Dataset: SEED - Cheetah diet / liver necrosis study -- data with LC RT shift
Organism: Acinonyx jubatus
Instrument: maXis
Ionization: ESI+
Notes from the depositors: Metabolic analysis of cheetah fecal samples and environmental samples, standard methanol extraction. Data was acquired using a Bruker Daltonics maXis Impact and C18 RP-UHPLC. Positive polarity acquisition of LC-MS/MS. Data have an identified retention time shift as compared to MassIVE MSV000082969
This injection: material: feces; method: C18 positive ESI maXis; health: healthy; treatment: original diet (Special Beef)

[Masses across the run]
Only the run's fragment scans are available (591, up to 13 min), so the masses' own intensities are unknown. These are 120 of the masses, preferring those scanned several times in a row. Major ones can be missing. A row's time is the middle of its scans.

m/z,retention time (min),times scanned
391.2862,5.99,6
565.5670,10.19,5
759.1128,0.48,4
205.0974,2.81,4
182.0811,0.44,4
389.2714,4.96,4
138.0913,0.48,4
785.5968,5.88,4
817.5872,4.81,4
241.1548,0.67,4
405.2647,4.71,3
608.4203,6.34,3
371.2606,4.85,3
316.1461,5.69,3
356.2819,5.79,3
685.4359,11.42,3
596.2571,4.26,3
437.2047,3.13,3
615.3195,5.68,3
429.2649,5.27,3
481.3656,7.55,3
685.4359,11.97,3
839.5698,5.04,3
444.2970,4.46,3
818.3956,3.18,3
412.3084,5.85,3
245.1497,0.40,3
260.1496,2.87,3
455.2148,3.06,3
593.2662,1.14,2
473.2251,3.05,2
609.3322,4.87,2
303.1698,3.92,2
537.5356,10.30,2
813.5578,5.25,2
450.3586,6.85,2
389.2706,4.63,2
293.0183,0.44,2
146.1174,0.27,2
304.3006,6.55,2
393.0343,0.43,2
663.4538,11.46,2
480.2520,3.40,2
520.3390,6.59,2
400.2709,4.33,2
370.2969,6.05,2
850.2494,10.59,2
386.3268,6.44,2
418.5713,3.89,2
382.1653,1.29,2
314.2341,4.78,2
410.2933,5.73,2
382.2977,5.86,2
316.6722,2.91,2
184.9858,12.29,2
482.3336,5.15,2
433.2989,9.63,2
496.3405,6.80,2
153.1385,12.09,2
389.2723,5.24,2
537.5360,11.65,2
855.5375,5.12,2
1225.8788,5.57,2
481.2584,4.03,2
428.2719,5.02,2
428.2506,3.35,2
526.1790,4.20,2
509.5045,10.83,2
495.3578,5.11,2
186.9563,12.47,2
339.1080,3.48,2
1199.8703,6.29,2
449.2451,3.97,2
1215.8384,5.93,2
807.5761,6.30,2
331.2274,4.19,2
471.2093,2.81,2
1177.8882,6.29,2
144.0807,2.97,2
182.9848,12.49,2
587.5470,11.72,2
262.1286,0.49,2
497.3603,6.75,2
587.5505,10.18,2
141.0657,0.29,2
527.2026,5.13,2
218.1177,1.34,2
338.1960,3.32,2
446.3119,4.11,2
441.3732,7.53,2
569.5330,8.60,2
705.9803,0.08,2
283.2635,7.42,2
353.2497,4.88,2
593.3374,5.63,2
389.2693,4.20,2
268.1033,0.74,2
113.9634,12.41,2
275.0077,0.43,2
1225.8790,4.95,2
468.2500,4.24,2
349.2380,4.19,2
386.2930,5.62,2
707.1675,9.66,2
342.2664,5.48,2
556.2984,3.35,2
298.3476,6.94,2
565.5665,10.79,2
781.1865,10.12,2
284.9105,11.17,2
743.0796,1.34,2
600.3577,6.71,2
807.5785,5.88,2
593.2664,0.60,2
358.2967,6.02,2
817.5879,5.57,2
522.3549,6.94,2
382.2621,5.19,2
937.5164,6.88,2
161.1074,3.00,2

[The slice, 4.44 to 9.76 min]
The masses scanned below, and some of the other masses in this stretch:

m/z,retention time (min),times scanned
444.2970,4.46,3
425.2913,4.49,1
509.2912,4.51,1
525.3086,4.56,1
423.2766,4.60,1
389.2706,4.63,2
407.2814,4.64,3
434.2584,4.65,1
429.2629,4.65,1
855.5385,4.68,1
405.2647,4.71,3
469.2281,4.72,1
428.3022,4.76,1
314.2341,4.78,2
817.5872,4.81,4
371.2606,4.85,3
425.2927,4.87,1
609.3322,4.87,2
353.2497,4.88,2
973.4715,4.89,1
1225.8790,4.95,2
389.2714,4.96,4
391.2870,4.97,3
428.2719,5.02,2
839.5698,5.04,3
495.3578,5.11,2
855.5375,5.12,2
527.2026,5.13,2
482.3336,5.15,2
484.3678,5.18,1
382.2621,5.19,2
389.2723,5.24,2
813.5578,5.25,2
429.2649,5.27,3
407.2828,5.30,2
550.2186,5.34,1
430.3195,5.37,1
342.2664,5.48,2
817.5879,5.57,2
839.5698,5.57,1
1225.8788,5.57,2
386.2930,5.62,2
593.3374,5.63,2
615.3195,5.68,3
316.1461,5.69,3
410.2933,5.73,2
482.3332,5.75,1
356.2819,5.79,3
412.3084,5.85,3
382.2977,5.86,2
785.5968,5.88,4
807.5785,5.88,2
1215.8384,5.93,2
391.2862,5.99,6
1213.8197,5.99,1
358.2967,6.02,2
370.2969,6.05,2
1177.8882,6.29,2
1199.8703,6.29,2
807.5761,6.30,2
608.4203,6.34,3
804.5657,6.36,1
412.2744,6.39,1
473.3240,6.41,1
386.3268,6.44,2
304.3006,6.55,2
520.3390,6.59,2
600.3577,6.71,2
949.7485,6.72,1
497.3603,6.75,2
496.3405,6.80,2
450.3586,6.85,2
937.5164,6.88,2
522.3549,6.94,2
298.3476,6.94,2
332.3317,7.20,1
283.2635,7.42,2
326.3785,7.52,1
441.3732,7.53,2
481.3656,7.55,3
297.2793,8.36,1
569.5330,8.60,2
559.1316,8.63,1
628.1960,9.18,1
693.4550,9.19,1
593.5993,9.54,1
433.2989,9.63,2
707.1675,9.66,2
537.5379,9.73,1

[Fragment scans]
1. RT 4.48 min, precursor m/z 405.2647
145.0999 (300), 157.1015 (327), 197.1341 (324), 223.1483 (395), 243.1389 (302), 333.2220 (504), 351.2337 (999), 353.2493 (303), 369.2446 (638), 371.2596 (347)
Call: C24H37O5+; most likely C24H36O5 as [M+H]+. No structure assigned. Class: Steroids and steroid derivatives.
Fragment ions: 145.0999 C11H13+; 157.1015 C12H13+; 197.1341 C15H17+; 243.1389 C16H19O2+; 333.2220 C24H29O+; 351.2337 C24H31O2+ (3 H2O lost); 369.2446 C24H33O3+ (2 H2O lost)
Structure candidates for C24H36O5 [M+H]+, most likely first: 12alpha-hydroxy-3,7-diketocholanic acid, CC(CCC(=O)O)C1CCC2C3C(=O)CC4CC(=O)CCC4(C)C3CC(O)C12C 14%; 3alpha-Hydroxy-1,7-dioxo-5beta-cholan-24-oic Acid, CC(CCC(=O)O)C1CCC2C3C(=O)CC4CC(O)CC(=O)C4(C)C3CCC12C 5%; 3alpha,12alpha-Dihydroxy-6-oxo-5beta-chol-7-en-24-oic Acid, CC(CCC(=O)O)C1CCC2C3=CC(=O)C4CC(O)CCC4(C)C3CC(O)C21C 4%; not listed 77%

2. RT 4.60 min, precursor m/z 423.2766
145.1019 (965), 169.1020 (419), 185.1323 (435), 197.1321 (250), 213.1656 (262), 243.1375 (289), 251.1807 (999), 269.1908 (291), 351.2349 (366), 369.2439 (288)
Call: C24H39O6+; most likely C24H38O6 as [M+H]+. No structure assigned. Class: Steroids and steroid derivatives. A better scan would help confirm this.
Fragment ions: 145.1019 C11H13+; 169.1020 C13H13+; 185.1323 C14H17+; 197.1321 C15H17+; 213.1656 C16H21+; 351.2349 C24H31O2+; 369.2439 C24H33O3+ (3 H2O lost)
Structure candidates for C24H38O6 [M+H]+, most likely first: CC(CCC(=O)O)C1CCC2C3C(O)CC4CC(O)CCC4(C)C3C(=O)C(O)C12C 12%; CC(CCC(=O)O)C1CCC2C3C(=O)C(O)C4CC(O)CCC4(C)C3CC(O)C12C 5%; not listed 83%

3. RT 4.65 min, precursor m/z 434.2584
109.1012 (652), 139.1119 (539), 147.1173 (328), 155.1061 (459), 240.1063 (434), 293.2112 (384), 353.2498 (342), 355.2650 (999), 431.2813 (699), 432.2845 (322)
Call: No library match. Formula: undetermined.

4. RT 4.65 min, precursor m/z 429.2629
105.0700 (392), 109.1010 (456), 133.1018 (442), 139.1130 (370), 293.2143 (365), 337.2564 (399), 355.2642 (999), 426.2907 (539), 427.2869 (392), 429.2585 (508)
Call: Ion formula probably C24H38NaO5+. A better scan would help confirm this.
Fragment ions: 105.0700 C8H9+; 109.1010 C8H13+; 133.1018 C10H13+; 139.1130 C9H15O+; 293.2143 C18H29O3+; 337.2564 C24H33O+; 429.2585 precursor

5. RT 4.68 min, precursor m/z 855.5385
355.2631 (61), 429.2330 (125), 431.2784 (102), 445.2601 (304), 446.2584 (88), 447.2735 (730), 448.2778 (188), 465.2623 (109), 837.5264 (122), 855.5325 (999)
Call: Ion formula probably C48H80KO10+. Another ion of the same compound would help confirm this.
Fragment ions: 429.2330 C25H33O6+; 837.5264 C48H78KO9+ (H2O lost); 855.5325 precursor

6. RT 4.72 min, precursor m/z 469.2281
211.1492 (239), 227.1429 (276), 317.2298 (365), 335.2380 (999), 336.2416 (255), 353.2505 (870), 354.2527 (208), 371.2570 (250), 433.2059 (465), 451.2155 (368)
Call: Ion formula probably C24H37O7S+. Class: Steroids and steroid derivatives.
Fragment ions: 211.1492 C16H19+; 227.1429 C16H19O+; 335.2380 C21H35OS+; 353.2505 C21H37O2S+; 371.2570 C24H35O3+ (H2O4S lost); 433.2059 C24H33O5S+ (2 H2O lost); 451.2155 C24H35O6S+ (H2O lost)

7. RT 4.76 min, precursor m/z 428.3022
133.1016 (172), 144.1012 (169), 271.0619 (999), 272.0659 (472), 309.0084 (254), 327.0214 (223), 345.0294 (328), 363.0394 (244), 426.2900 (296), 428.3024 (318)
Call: Ion formula probably C23H42NO6+. A better scan would help confirm this. Some main peaks are unassigned, so the spectrum may be mixed.

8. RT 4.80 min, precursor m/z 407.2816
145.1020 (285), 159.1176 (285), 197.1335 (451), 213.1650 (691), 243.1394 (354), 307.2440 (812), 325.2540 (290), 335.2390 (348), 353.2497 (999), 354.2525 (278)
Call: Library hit: 3-alpha-7-beta-12-keto; C24H38O5; [M+H]+; CC(CCC(=O)O)C1CCC2C3C(O)CC4CC(O)CCC4(C)C3CC(=O)C12C. Class: Lipids and lipid-like molecules / Steroids and steroid derivatives.
Fragment ions: 145.1020 C11H13+; 159.1176 C12H15+; 197.1335 C15H17+; 213.1650 C16H21+; 307.2440 C23H31+; 325.2540 C23H33O+; 335.2390 C24H31O+; 353.2497 C24H33O2+ (3 H2O lost)

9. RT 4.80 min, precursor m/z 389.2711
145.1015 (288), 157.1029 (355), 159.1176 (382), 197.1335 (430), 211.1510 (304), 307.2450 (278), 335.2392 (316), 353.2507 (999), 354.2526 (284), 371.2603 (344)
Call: Composition C24H37O4+; not identified further. Class: Steroids and steroid derivatives.
Fragment ions: 145.1015 C11H13+; 157.1029 C12H13+; 159.1176 C12H15+; 197.1335 C15H17+; 211.1510 C16H19+; 307.2450 C23H31+; 335.2392 C24H31O+ (3 H2O lost); 353.2507 C24H33O2+ (2 H2O lost); 371.2603 C24H35O3+ (H2O lost)

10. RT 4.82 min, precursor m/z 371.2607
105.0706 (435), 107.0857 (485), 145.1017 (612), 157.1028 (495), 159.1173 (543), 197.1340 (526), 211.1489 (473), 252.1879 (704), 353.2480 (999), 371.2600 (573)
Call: Composition C24H35O3+; not identified further. Class: Steroids and steroid derivatives. May be an in-source fragment.
Fragment ions: 105.0706 C8H9+; 107.0857 C8H11+; 145.1017 C11H13+; 157.1028 C12H13+; 159.1173 C12H15+; 197.1340 C15H17+; 211.1489 C16H19+; 353.2480 C24H33O2+ (H2O lost); 371.2600 precursor

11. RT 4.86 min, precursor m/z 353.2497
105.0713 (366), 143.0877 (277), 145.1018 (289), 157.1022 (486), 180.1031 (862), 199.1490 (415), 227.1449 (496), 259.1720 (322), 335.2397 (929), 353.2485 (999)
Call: Composition C24H33O2+; not identified further. Class: Steroids and steroid derivatives.
Fragment ions: 105.0713 C8H9+; 143.0877 C11H11+; 145.1018 C11H13+; 157.1022 C12H13+; 199.1490 C15H19+; 227.1449 C16H19O+; 259.1720 C17H23O2+ (C7H10 lost); 335.2397 C24H31O+ (H2O lost); 353.2485 precursor
Structure candidates for C24H36O4 [M+H-2H2O]+, most likely first: 3,12-Diketocholanic acid, CC(CCC(=O)O)C1CCC2C3CCC4CC(=O)CCC4(C)C3CC(=O)C12C 12%; not listed 88%

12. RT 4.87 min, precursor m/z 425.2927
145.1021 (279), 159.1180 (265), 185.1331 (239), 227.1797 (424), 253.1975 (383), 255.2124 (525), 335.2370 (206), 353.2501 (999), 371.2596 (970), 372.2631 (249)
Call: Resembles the [M+H]+ spectrum of Varanic acid (CC(CCC(O)C(C)C(=O)O)C1CCC2C3C(O)CC4CC(O)CCC4(C)C3CC(O)C12C, m/z 467.3367); the precursor differs by -C3H6. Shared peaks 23, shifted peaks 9. So [M+H]+ of C24H40O6. The scaffold is a hypothesis.
Fragment ions: 145.1021 C11H13+; 159.1180 C12H15+; 185.1331 C14H17+; 227.1797 C17H23+; 353.2501 C24H33O2+; 371.2596 C24H35O3+ (3 H2O lost)

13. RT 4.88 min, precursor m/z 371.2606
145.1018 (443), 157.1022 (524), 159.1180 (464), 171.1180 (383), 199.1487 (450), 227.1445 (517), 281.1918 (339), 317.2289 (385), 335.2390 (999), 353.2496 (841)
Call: Composition C24H35O3+; not identified further. Class: Steroids and steroid derivatives.
Fragment ions: 145.1018 C11H13+; 157.1022 C12H13+; 159.1180 C12H15+; 171.1180 C13H15+; 199.1487 C15H19+; 227.1445 C16H19O+; 281.1918 C20H25O+ (C4H10O2 lost); 317.2289 C24H29+ (3 H2O lost); 335.2390 C24H31O+ (2 H2O lost); 353.2496 C24H33O2+ (H2O lost)

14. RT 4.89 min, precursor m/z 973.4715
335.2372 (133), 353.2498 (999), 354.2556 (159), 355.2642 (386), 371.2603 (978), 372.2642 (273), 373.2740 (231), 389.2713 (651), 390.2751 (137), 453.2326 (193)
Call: Ion formula probably C47H73O21+. Another ion of the same compound would help confirm this.
Fragment ions: 335.2372 C24H31O+; 353.2498 C24H33O2+; 355.2642 C24H35O2+; 371.2603 C24H35O3+; 373.2740 C24H37O3+; 389.2713 C24H37O4+

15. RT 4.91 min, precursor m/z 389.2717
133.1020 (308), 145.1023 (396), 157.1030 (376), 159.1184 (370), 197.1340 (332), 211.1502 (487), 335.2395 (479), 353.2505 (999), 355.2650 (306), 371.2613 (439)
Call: Composition C24H37O4+; not identified further. Class: Steroids and steroid derivatives.
Fragment ions: 133.1020 C10H13+; 145.1023 C11H13+; 157.1030 C12H13+; 159.1184 C12H15+; 197.1340 C15H17+; 211.1502 C16H19+; 335.2395 C24H31O+ (3 H2O lost); 353.2505 C24H33O2+ (2 H2O lost); 371.2613 C24H35O3+ (H2O lost)

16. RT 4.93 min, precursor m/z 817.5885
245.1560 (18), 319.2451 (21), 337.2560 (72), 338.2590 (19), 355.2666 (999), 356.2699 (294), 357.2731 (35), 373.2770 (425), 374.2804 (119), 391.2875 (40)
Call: Composition C48H81O10+; not identified further. Class: Steroids and steroid derivatives.
Fragment ions: 355.2666 C24H35O2+; 373.2770 C24H37O3+; 391.2875 C24H39O4+

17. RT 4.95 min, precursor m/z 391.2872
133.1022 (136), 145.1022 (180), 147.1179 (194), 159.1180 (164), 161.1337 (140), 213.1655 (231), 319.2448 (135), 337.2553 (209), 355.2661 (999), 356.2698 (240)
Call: Composition C24H39O4+; not identified further. Class: Steroids and steroid derivatives.
Fragment ions: 133.1022 C10H13+; 145.1022 C11H13+; 147.1179 C11H15+; 159.1180 C12H15+; 161.1337 C12H17+; 213.1655 C16H21+; 319.2448 C24H31+; 337.2553 C24H33O+ (3 H2O lost); 355.2661 C24H35O2+ (2 H2O lost)

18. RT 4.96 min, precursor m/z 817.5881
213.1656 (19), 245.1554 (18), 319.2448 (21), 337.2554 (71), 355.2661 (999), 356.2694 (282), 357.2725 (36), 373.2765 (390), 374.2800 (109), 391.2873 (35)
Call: Composition C48H81O10+; not identified further. Class: Steroids and steroid derivatives.
Fragment ions: 355.2661 C24H35O2+; 373.2765 C24H37O3+

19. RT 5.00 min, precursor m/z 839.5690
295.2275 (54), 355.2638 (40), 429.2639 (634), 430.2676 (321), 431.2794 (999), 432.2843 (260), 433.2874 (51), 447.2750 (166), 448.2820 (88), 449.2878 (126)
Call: Composition C48H80NaO10+; not identified further. Class: Steroids and steroid derivatives.

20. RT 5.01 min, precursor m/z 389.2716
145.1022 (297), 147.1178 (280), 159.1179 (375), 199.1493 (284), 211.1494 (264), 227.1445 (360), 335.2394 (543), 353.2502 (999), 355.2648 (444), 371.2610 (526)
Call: Composition C24H37O4+; not identified further. Class: Steroids and steroid derivatives.
Fragment ions: 145.1022 C11H13+; 147.1178 C11H15+; 159.1179 C12H15+; 199.1493 C15H19+; 211.1494 C16H19+; 227.1445 C16H19O+; 335.2394 C24H31O+ (3 H2O lost); 353.2502 C24H33O2+ (2 H2O lost); 371.2610 C24H35O3+ (H2O lost)

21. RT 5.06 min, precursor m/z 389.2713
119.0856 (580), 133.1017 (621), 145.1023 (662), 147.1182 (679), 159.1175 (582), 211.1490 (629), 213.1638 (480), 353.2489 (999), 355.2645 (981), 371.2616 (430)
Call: Composition C24H37O4+; not identified further. Class: Steroids and steroid derivatives.
Fragment ions: 119.0856 C9H11+; 133.1017 C10H13+; 145.1023 C11H13+; 147.1182 C11H15+; 159.1175 C12H15+; 211.1490 C16H19+; 213.1638 C16H21+; 353.2489 C24H33O2+ (2 H2O lost); 371.2616 C24H35O3+ (H2O lost)

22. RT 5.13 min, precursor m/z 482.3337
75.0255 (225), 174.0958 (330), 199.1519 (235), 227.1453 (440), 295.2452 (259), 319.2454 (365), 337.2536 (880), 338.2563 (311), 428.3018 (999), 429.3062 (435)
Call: [M+H]+ of C27H47NO4S; best candidate, uncertain: CSCCNC(=O)CCC(C)C1CCC2C3C(O)CC4CC(O)CCC4(C)C3CC(O)C12C. Class: Steroids and steroid derivatives.
Fragment ions: 75.0255 C3H7S+; 174.0958 C8H16NOS+; 199.1519 C12H23S+; 295.2452 C19H35S+; 428.3018 C27H42NOS+ (3 H2O lost)
Structure candidates for C27H47NO4S [M+H]+, most likely first: CSCCNC(=O)CCC(C)C1CCC2C3C(O)CC4CC(O)CCC4(C)C3CC(O)C12C 51%; CSCCNC(=O)CCC(C)C1CCC2C3C(O)C(O)C4CC(O)CCC4(C)C3CCC12C 9%; not listed 40%

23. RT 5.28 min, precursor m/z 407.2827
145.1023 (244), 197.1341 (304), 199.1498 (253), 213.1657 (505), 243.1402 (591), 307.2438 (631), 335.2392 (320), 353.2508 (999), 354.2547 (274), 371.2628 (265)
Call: Putatively 3-alpha-7-beta-12-keto (C24H38O5, [M+H]+): CC(CCC(=O)O)C1CCC2C3C(O)CC4CC(O)CCC4(C)C3CC(=O)C12C. (Steroids and steroid derivatives).
Fragment ions: 145.1023 C11H13+; 197.1341 C15H17+; 199.1498 C15H19+; 213.1657 C16H21+; 335.2392 C24H31O+; 353.2508 C24H33O2+ (3 H2O lost); 371.2628 C24H35O3+ (2 H2O lost)

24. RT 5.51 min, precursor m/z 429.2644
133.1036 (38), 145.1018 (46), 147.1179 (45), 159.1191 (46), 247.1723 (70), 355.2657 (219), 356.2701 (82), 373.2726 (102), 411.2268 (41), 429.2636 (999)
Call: This mass peaks at the same time as that of scan 23, and the two masses fit one molecule, C24H38O5, as [M+H]+ there and [M+Na]+ here. Going by this scan only: [M+Na]+ of C24H38O5; a weak lead is 3-Dehydrocholic acid, CC(CCC(=O)O)C1CCC2C3C(O)CC4CC(=O)CCC4(C)C3CC(O)C12C or something close to it.
Fragment ions: 145.1018 C11H13+; 147.1179 C11H15+; 247.1723 C16H23O2+; 429.2636 precursor
Structure candidates for C24H38O5 [M+Na]+, most likely first: 3-Dehydrocholic acid, CC(CCC(=O)O)C1CCC2C3C(O)CC4CC(=O)CCC4(C)C3CC(O)C12C 31%; not listed 69%

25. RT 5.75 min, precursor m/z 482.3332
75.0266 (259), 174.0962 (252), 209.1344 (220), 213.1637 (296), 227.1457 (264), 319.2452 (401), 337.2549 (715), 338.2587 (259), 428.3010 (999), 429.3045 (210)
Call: [M+H]+ of C27H47NO4S; best candidate, uncertain: CSCCNC(=O)CCC(C)C1CCC2C3C(O)CC4CC(O)CCC4(C)C3CC(O)C12C. Class: Steroids and steroid derivatives.
Fragment ions: 75.0266 C3H7S+; 174.0962 C8H16NOS+; 213.1637 C16H21+; 428.3010 C27H42NOS+ (3 H2O lost)
Structure candidates for C27H47NO4S [M+H]+, most likely first: CSCCNC(=O)CCC(C)C1CCC2C3C(O)CC4CC(O)CCC4(C)C3CC(O)C12C 52%; CSCCNC(=O)CCC(C)C1CCC2C3C(O)C(O)C4CC(O)CCC4(C)C3CCC12C 9%; not listed 39%

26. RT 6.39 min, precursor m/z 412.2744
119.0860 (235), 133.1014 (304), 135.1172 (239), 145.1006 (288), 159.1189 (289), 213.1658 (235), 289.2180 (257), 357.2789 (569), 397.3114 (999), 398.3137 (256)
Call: Ion formula probably C22H38NO6+. May be an in-source fragment.
Fragment ions: 119.0860 C9H11+; 133.1014 C10H13+; 135.1172 C10H15+; 145.1006 C11H13+; 159.1189 C12H15+; 213.1658 C16H21+; 289.2180 C19H29O2+

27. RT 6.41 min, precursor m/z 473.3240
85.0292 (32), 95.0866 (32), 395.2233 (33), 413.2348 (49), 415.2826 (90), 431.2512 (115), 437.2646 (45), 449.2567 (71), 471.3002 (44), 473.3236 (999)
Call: Ion formula probably C27H46NaO5+. A better scan would help confirm this.

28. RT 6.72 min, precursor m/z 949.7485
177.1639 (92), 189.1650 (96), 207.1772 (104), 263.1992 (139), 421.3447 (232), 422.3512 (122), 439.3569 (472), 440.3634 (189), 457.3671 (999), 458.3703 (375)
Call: Ion formula probably C60H101O8+.
Fragment ions: 177.1639 C13H21+; 189.1650 C14H21+; 207.1772 C14H23O+; 263.1992 C17H27O2+; 421.3447 C30H45O+; 439.3569 C30H47O2+; 457.3671 C30H49O3+

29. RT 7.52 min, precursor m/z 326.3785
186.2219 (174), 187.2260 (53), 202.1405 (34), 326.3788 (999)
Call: [M]+ of C22H48N; probably Didecyl-dimethylammonium, CCCCCCCCCC[N+](C)(C)CCCCCCCCCC or a near isomer. Class: Organonitrogen compounds.
Fragment ions: 186.2219 C12H28N+; 326.3788 precursor

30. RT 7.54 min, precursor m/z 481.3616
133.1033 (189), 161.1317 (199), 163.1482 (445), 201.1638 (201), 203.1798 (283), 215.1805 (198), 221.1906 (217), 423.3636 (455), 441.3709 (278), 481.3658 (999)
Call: C30H50NaO3+; most likely C30H50O3 as [M+Na]+. No structure assigned.
Fragment ions: 133.1033 C10H13+; 163.1482 C12H19+; 215.1805 C16H23+; 481.3658 precursor

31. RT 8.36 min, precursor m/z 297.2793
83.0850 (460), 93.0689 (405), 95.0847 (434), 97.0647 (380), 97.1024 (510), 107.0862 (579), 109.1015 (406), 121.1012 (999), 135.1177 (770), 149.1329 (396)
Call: C19H37O2+; most likely C19H36O2 as [M+H]+. No structure assigned. Class: Fatty Acyls.
Fragment ions: 83.0850 C6H11+; 93.0689 C7H9+; 95.0847 C7H11+; 97.0647 C6H9O+; 97.1024 C7H13+; 107.0862 C8H11+; 109.1015 C8H13+; 121.1012 C9H13+; 135.1177 C10H15+; 149.1329 C11H17+

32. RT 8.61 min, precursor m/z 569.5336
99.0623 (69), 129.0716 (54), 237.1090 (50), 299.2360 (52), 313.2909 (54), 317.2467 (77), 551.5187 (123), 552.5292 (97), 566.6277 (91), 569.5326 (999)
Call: Ion formula probably C39H69O2+. A better scan would help confirm this.
Fragment ions: 129.0716 C10H9+; 299.2360 C21H31O+; 313.2909 C23H37+; 317.2467 C21H33O2+; 551.5187 C39H67O+ (H2O lost); 569.5326 precursor

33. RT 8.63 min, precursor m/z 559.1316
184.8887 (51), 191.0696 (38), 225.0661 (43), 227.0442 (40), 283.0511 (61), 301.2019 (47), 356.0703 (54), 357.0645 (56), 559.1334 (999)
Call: Likely siloxane background ion. A better scan would help confirm this.

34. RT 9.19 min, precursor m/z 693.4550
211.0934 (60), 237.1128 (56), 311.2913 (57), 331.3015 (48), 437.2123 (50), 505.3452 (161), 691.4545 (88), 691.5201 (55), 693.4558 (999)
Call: Ion formula probably C37H66NaO10+.
Fragment ions: 211.0934 C9H16NaO4+; 437.2123 C21H34NaO8+; 505.3452 C28H50NaO6+; 693.4558 precursor

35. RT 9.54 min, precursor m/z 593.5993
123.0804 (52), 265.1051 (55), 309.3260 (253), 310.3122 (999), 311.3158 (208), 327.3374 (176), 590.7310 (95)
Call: [M+H]+ of C38H76N2O2; probably CCCCCCCCCCCCCCCCCC(=O)NCCNC(=O)CCCCCCCCCCCCCCCCC or a near isomer. Class: Fatty Acyls.
Fragment ions: 123.0804 C8H11O+; 309.3260 C20H41N2+; 310.3122 C20H40NO+; 327.3374 C20H43N2O+

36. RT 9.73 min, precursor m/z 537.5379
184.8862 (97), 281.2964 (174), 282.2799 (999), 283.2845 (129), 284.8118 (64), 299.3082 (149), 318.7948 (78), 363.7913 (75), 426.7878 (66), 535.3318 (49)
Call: [M+H]+ of C34H68N2O2; a weak lead is N-[2-(hexadecanoylamino)ethyl]hexadecanamide, CCCCCCCCCCCCCCCC(=O)NCCNC(=O)CCCCCCCCCCCCCCC or something close to it. Class: Fatty Acyls.
Fragment ions: 281.2964 C18H37N2+; 282.2799 C18H36NO+; 299.3082 C18H39N2O+

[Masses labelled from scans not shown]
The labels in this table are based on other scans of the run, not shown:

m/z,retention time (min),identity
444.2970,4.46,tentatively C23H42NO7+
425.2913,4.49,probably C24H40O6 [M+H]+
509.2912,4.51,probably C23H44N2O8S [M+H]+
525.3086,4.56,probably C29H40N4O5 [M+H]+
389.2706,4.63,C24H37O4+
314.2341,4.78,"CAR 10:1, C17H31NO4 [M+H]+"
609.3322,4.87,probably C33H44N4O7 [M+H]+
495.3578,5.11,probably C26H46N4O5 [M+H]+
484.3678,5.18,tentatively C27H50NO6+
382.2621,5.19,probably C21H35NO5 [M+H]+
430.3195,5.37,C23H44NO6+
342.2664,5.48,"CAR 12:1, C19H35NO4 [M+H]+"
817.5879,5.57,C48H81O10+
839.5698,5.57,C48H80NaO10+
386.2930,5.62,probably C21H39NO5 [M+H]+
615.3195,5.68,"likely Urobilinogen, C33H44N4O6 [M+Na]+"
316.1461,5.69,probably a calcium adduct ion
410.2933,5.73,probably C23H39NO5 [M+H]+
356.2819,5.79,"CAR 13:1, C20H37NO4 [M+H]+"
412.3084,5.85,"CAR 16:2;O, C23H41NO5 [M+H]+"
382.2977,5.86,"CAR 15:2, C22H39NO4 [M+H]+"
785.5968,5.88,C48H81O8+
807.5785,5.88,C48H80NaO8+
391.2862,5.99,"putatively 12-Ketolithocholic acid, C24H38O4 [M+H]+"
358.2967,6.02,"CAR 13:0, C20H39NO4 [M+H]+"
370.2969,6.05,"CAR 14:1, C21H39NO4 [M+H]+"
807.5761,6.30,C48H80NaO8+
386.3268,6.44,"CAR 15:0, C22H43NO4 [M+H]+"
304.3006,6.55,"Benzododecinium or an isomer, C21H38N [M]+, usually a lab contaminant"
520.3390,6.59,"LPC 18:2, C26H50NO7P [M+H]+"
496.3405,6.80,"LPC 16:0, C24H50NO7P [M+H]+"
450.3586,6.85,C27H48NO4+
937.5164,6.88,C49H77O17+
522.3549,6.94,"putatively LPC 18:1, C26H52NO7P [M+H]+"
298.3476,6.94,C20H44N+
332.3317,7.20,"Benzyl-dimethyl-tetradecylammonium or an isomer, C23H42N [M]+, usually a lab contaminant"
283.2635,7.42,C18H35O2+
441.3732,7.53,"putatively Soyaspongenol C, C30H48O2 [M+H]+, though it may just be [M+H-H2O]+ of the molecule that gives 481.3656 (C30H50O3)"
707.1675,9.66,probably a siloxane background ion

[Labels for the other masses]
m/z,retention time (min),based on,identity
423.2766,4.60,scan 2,probably C24H38O6 [M+H]+
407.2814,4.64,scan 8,"putatively 3-alpha-7-beta-12-keto, C24H38O5 [M+H]+"
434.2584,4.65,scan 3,unknown
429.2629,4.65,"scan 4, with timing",probably [M+Na]+ of the molecule that gives 407.2814 (putatively 3-alpha-7-beta-12-keto)
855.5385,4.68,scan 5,tentatively C48H80KO10+
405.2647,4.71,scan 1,probably C24H36O5 [M+H]+
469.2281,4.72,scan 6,tentatively C24H37O7S+
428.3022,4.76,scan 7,tentatively C23H42NO6+ (the spectrum may be mixed)
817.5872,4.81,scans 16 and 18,C48H81O10+
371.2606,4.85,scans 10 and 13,C24H35O3+
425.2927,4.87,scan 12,probably C24H40O6 [M+H]+
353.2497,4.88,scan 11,C24H33O2+
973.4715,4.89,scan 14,tentatively C47H73O21+
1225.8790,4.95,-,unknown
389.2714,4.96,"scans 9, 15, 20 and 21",C24H37O4+
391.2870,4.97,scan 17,C24H39O4+
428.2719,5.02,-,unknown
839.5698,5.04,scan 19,C48H80NaO10+
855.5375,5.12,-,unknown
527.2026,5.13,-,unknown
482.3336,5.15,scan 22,"tentatively CSCCNC(=O)CCC(C)C1CCC2C3C(O)CC4CC(O)CCC4(C)C3CC(O)C12C, C27H47NO4S [M+H]+"
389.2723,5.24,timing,probably [M+H-H2O]+ of the molecule that gives 407.2828 (putatively 3-alpha-7-beta-12-keto)
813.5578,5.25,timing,probably [2M+H]+ of the molecule that gives 407.2828 (putatively 3-alpha-7-beta-12-keto)
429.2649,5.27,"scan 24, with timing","tentatively 3-Dehydrocholic acid or an isomer, C24H38O5 [M+Na]+, though it may just be [M+Na]+ of the molecule that gives 407.2828 (putatively 3-alpha-7-beta-12-keto)"
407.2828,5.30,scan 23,"putatively 3-alpha-7-beta-12-keto, C24H38O5 [M+H]+"
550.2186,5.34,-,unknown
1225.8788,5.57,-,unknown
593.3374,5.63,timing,probably [M+H]+ of the molecule that gives 615.3195 (likely Urobilinogen)
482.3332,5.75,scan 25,"tentatively CSCCNC(=O)CCC(C)C1CCC2C3C(O)CC4CC(O)CCC4(C)C3CC(O)C12C, C27H47NO4S [M+H]+"
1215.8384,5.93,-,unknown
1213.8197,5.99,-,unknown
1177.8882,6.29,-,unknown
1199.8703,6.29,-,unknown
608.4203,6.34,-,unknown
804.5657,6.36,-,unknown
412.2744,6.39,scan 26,tentatively C22H38NO6+
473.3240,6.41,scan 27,tentatively C27H46NaO5+
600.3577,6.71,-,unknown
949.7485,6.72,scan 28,tentatively C60H101O8+
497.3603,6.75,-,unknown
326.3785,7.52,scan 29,"likely Didecyl-dimethylammonium or an isomer, C22H48N [M]+, usually a lab contaminant"
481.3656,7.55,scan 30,probably C30H50O3 [M+Na]+
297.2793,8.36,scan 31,probably C19H36O2 [M+H]+
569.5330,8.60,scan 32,tentatively C39H69O2+
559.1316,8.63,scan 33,probably a siloxane background ion
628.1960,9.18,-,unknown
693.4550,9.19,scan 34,tentatively C37H66NaO10+
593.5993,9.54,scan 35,"likely CCCCCCCCCCCCCCCCCC(=O)NCCNC(=O)CCCCCCCCCCCCCCCCC or an isomer, C38H76N2O2 [M+H]+, usually a lab contaminant"
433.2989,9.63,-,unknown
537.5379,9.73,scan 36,"tentatively N-[2-(hexadecanoylamino)ethyl]hexadecanamide or an isomer, C34H68N2O2 [M+H]+, usually a lab contaminant"

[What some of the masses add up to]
- At 4.64 min, 2 masses probably come from one molecule, putatively 3-alpha-7-beta-12-keto (C24H38O5): 407.2814 [M+H]+ and 429.2629 [M+Na]+.
- At 5.30 min, 3 masses probably come from one molecule, putatively 3-alpha-7-beta-12-keto (C24H38O5): 407.2828 [M+H]+, 389.2723 [M+H-H2O]+ and 813.5578 [2M+H]+.
- At 5.68 min, 2 masses probably come from one molecule, likely Urobilinogen (C33H44N4O6): 615.3195 [M+Na]+ and 593.3374 [M+H]+.